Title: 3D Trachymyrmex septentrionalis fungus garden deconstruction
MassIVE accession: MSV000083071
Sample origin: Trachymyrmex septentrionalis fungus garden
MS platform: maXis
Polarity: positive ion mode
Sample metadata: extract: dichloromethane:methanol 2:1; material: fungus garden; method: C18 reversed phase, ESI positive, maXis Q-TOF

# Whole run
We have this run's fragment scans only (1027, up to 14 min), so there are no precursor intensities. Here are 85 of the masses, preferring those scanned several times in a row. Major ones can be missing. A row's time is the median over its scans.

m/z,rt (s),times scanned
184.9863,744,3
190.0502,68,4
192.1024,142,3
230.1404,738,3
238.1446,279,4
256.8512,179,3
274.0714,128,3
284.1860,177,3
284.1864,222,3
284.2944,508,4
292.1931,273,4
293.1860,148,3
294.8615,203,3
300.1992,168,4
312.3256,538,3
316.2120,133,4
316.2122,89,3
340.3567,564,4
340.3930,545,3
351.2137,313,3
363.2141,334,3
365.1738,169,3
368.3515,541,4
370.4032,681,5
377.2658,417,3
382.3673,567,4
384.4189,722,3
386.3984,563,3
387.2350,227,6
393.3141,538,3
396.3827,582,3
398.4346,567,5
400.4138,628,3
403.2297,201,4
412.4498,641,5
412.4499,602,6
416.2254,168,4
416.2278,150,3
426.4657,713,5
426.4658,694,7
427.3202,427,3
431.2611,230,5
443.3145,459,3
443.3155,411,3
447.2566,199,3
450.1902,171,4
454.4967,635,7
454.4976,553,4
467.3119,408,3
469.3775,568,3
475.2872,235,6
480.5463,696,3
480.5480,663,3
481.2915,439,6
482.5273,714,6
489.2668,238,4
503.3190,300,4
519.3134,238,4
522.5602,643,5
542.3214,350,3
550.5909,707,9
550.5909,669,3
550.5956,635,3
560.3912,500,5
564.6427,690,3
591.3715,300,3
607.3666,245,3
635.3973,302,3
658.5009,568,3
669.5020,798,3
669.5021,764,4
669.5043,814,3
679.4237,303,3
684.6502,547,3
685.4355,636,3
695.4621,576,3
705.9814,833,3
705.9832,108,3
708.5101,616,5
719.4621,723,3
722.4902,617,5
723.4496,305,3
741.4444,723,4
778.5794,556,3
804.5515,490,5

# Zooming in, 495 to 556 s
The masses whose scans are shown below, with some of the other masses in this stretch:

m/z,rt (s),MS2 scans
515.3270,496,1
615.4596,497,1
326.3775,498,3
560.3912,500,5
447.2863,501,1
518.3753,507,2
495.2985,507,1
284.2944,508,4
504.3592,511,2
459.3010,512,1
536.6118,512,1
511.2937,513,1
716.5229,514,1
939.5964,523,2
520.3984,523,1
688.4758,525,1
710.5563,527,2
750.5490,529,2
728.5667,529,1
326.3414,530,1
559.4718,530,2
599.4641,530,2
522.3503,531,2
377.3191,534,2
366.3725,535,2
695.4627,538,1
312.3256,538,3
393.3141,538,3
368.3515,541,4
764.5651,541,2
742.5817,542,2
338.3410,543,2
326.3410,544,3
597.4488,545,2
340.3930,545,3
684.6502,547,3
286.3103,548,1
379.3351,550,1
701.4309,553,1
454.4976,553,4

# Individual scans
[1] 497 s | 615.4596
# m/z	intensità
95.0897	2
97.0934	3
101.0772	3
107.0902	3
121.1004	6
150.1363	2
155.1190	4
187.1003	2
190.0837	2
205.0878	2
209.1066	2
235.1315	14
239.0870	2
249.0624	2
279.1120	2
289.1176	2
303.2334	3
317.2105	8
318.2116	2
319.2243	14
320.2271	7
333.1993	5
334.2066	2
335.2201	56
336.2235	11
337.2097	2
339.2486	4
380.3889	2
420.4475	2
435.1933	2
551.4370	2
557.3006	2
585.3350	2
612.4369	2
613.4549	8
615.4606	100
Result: Ion formula probably C36H64NaO6+.
Annotated peaks:
  235.1315: C12H20NaO3+
  303.2334: C20H31O2+
  319.2243: C18H32NaO3+
  335.2201: C18H32NaO4+

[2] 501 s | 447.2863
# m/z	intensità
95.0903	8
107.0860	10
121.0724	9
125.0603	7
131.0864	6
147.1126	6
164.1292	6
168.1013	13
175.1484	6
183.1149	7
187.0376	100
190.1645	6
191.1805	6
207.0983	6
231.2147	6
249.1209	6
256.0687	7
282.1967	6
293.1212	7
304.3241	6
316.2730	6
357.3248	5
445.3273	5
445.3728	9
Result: Likely formula C28H40O3 ([M+Na]+, ion C28H40NaO3+). This scan alone may not settle the call.
Annotated peaks:
  107.0860: C8H11+
  125.0603: C7H9O2+
  131.0864: C10H11+
  175.1484: C13H19+
  187.0376: C9H8NaO3+
  191.1805: C14H23+

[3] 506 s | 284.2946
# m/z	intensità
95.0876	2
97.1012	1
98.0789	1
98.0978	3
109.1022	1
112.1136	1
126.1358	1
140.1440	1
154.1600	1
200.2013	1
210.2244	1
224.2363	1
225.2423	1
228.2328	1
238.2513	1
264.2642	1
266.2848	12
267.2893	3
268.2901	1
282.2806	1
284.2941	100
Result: Likely formula C18H37NO ([M+H]+, ion C18H38NO+).
Annotated peaks:
  97.1012: C7H13+
  98.0978: C6H12N+
  109.1022: C8H13+
  112.1136: C7H14N+
  140.1440: C9H18N+
  154.1600: C10H20N+
  200.2013: C12H26NO+ (loss of C6H12)
  228.2328: C14H30NO+ (loss of C4H8)
  266.2848: C18H36N+ (loss of H2O)
  284.2941: C18H38NO+ precursor
Chance of each structure for C18H37NO [M+H]+:
  32% N-octadecylidenehydroxylamine, CCCCCCCCCCCCCCCCCC=NO
  13% N-octadecan-2-ylidenehydroxylamine, CCCCCCCCCCCCCCCCC(C)=NO
  55% not listed

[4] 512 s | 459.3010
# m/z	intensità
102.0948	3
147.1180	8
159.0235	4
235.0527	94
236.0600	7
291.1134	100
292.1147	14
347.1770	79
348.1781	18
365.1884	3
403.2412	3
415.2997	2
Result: Small ions: 147.1180 C11H15+. Candidate ion formulas, none certain: C30H39N2O2+, score 0.26. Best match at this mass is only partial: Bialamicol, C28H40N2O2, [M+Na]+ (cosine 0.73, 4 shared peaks).

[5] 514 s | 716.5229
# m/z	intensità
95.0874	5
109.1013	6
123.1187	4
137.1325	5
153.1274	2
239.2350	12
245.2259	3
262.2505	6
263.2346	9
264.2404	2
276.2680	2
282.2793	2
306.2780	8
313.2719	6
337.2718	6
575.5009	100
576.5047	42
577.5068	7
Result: [M+H]+ of PE 34:2, C39H74NO8P (rule-based lipid annotation). Sum composition; the individual chains are not resolved.
Annotated peaks:
  109.1013: C8H13+
  137.1325: C10H17+

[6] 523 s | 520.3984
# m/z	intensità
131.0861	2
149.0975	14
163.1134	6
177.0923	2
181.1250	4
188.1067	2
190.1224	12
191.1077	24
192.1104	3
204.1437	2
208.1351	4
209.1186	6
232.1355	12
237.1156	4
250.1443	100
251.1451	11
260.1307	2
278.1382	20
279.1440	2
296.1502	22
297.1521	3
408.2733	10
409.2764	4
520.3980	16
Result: Candidate ion formulas, none certain: C31H54NO5+, score 0.81. If C31H54NO5+: assigned product ions: 408.2733 C23H38NO5+, 296.1502 C15H22NO5+, 278.1382 C15H20NO4+, 250.1443 C14H20NO3+, 232.1355 C14H18NO2+, 209.1186 C12H17O3+, 208.1351 C12H18NO2+, 191.1077 C12H15O2+, 190.1224 C12H16NO+, 163.1134 C11H15O+, 149.0975 C10H13O+. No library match.

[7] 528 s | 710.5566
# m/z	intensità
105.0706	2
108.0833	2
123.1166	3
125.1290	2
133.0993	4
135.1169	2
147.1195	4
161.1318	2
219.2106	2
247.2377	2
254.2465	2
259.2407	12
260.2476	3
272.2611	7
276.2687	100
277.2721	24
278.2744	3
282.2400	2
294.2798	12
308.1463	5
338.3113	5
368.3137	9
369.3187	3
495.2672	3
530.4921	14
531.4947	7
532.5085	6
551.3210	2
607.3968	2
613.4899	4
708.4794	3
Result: The ion is C41H76NO8+. Likely class: Sphingolipids.
Annotated peaks:
  272.2611: C16H34NO2+
  276.2687: C19H34N+
  294.2798: C19H36NO+
  532.5085: C35H66NO2+

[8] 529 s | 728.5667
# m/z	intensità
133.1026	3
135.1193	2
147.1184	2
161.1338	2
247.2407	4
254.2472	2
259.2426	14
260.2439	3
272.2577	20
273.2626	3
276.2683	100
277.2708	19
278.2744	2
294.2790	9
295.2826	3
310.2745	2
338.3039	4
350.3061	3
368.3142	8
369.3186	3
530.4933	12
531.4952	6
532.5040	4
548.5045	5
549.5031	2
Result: [M+H]+ of HexCer 35:2;O3, C41H77NO9.
Annotated peaks:
  259.2426: C19H31+
  272.2577: C16H34NO2+
  276.2683: C19H34N+
  294.2790: C19H36NO+
  530.4933: C35H64NO2+
  548.5045: C35H66NO3+

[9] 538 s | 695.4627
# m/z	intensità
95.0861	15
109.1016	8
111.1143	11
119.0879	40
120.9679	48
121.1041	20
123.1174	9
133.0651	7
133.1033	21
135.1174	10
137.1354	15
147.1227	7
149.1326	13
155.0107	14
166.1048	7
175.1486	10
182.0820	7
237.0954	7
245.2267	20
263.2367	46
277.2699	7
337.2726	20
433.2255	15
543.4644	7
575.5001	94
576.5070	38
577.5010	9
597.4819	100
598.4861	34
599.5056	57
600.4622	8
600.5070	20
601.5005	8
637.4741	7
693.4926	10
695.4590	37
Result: The ion is C37H69NaO8P+. Likely class: Glycerophospholipids. This scan alone may not settle the call.
Annotated peaks:
  95.0861: C7H11+
  109.1016: C8H13+
  120.9679: C2H2O4P+
  123.1174: C9H15+
  133.0651: C9H9O+
  135.1174: C10H15+
  149.1326: C11H17+
  175.1486: C13H19+
  245.2267: C18H29+
  575.5001: C35H68NaO4+
  599.5056: C37H68NaO4+ (loss of HO4P)
  695.4590: C37H69NaO8P+ precursor

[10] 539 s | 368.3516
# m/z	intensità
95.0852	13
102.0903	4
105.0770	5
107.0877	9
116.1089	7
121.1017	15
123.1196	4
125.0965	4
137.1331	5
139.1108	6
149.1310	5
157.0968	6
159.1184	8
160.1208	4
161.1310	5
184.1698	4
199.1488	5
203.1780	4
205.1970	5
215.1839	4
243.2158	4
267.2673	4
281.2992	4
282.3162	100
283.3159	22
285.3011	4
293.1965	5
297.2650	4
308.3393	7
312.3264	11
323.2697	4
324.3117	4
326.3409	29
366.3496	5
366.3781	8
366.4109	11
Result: The ion is C23H46NO2+.
Annotated peaks:
  95.0852: C7H11+
  121.1017: C9H13+
  125.0965: C8H13O+
  137.1331: C10H17+
  159.1184: C12H15+
  184.1698: C11H22NO+
  282.3162: C19H40N+ (loss of C4H6O2)
  312.3264: C20H42NO+ (loss of C3H4O)
  326.3409: C21H44NO+ (loss of C2H2O)

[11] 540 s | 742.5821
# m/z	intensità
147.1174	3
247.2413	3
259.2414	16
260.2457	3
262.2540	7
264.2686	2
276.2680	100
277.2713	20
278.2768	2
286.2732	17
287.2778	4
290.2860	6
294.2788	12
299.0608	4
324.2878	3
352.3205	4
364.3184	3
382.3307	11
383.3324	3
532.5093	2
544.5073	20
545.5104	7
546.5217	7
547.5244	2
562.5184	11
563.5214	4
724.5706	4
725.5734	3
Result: [M+H]+ of HexCer 36:2;O3, C42H79NO9.
Annotated peaks:
  259.2414: C19H31+
  262.2540: C18H32N+
  276.2680: C19H34N+
  286.2732: C17H36NO2+
  290.2860: C20H36N+
  294.2788: C19H36NO+
  352.3205: C22H42NO2+
  382.3307: C23H44NO3+
  562.5184: C36H68NO3+
  724.5706: C42H78NO8+ (loss of H2O)

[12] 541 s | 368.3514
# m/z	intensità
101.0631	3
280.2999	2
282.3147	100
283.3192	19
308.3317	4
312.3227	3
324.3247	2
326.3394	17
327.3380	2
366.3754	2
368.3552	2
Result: The ion is C23H46NO2+.
Annotated peaks:
  282.3147: C19H40N+ (loss of C4H6O2)
  308.3317: C21H42N+ (loss of C2H4O2)
  368.3552: C23H46NO2+ precursor

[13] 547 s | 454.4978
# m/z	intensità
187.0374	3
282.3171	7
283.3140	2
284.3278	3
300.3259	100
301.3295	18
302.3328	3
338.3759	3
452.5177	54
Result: Ion formula probably C30H64NO+.
Annotated peaks:
  282.3171: C19H40N+
  300.3259: C19H42NO+

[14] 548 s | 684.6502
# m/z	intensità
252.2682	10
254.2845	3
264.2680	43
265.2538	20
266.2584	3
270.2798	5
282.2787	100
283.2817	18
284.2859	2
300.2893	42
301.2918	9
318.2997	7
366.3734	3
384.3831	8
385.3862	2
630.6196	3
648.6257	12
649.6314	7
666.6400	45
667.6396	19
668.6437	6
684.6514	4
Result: A weak lead: Cer 42:0;O4, C42H85NO5, [M+H]+.
Annotated peaks:
  252.2682: C17H34N+
  264.2680: C18H34N+
  265.2538: C18H33O+
  270.2798: C17H36NO+
  282.2787: C18H36NO+
  300.2893: C18H38NO2+
  318.2997: C18H40NO3+
  384.3831: C24H50NO2+
  666.6400: C42H84NO4+ (loss of H2O)
  684.6514: C42H86NO5+ precursor

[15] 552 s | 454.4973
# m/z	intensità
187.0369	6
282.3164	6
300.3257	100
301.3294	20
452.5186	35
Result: Ion formula probably C30H64NO+.
Annotated peaks:
  282.3164: C19H40N+
  300.3257: C19H42NO+

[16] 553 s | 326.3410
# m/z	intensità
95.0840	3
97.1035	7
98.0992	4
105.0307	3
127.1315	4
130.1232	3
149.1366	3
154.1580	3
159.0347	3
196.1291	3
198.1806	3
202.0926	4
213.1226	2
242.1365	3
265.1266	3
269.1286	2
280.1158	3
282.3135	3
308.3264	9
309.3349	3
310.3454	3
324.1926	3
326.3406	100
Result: Ion formula probably C21H44NO+.

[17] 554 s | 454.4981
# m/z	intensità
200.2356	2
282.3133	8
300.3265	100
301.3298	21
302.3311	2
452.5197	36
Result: Ion formula probably C30H64NO+.
Annotated peaks:
  300.3265: C19H42NO+

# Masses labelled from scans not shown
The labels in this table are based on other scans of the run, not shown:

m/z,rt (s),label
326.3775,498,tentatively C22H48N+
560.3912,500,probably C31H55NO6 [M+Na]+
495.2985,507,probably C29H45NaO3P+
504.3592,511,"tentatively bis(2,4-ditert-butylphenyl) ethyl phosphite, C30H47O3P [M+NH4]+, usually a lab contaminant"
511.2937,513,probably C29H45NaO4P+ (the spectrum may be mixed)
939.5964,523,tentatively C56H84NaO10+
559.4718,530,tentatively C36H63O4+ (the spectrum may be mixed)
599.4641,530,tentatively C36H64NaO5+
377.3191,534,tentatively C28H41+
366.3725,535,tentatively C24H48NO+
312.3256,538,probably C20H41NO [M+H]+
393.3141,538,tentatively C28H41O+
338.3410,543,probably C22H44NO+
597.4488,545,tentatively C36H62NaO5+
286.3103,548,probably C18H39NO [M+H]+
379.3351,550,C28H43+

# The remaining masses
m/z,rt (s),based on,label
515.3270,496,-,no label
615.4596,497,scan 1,tentatively C36H64NaO6+
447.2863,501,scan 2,probably C28H40O3 [M+Na]+
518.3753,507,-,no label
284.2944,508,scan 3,probably C18H37NO [M+H]+
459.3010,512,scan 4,no label
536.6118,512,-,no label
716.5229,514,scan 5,"PE 34:2, C39H74NO8P [M+H]+"
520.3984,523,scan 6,no label
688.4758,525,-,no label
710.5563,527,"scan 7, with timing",probably [M+H-H2O]+ of the molecule that gives 728.5667 (HexCer 35:2;O3)
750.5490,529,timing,probably [M+Na]+ of the molecule that gives 728.5667 (HexCer 35:2;O3)
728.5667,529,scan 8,"HexCer 35:2;O3, C41H77NO9 [M+H]+"
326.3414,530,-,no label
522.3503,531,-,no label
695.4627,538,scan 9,probably C37H69NaO8P+
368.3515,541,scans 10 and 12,C23H46NO2+
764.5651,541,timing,probably [M+Na]+ of the molecule that gives 742.5817 (HexCer 36:2;O3)
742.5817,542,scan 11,"HexCer 36:2;O3, C42H79NO9 [M+H]+"
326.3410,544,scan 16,tentatively C21H44NO+
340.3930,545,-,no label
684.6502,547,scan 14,"tentatively Cer 42:0;O4, C42H85NO5 [M+H]+"
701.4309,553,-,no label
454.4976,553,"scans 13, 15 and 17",tentatively C30H64NO+

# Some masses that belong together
- At 529 s, 3 masses probably come from one molecule, HexCer 35:2;O3 (C41H77NO9): 728.5667 [M+H]+, 750.5490 [M+Na]+ and 710.5563 [M+H-H2O]+.
- At 542 s, 2 masses probably come from one molecule, HexCer 36:2;O3 (C42H79NO9): 742.5817 [M+H]+ and 764.5651 [M+Na]+.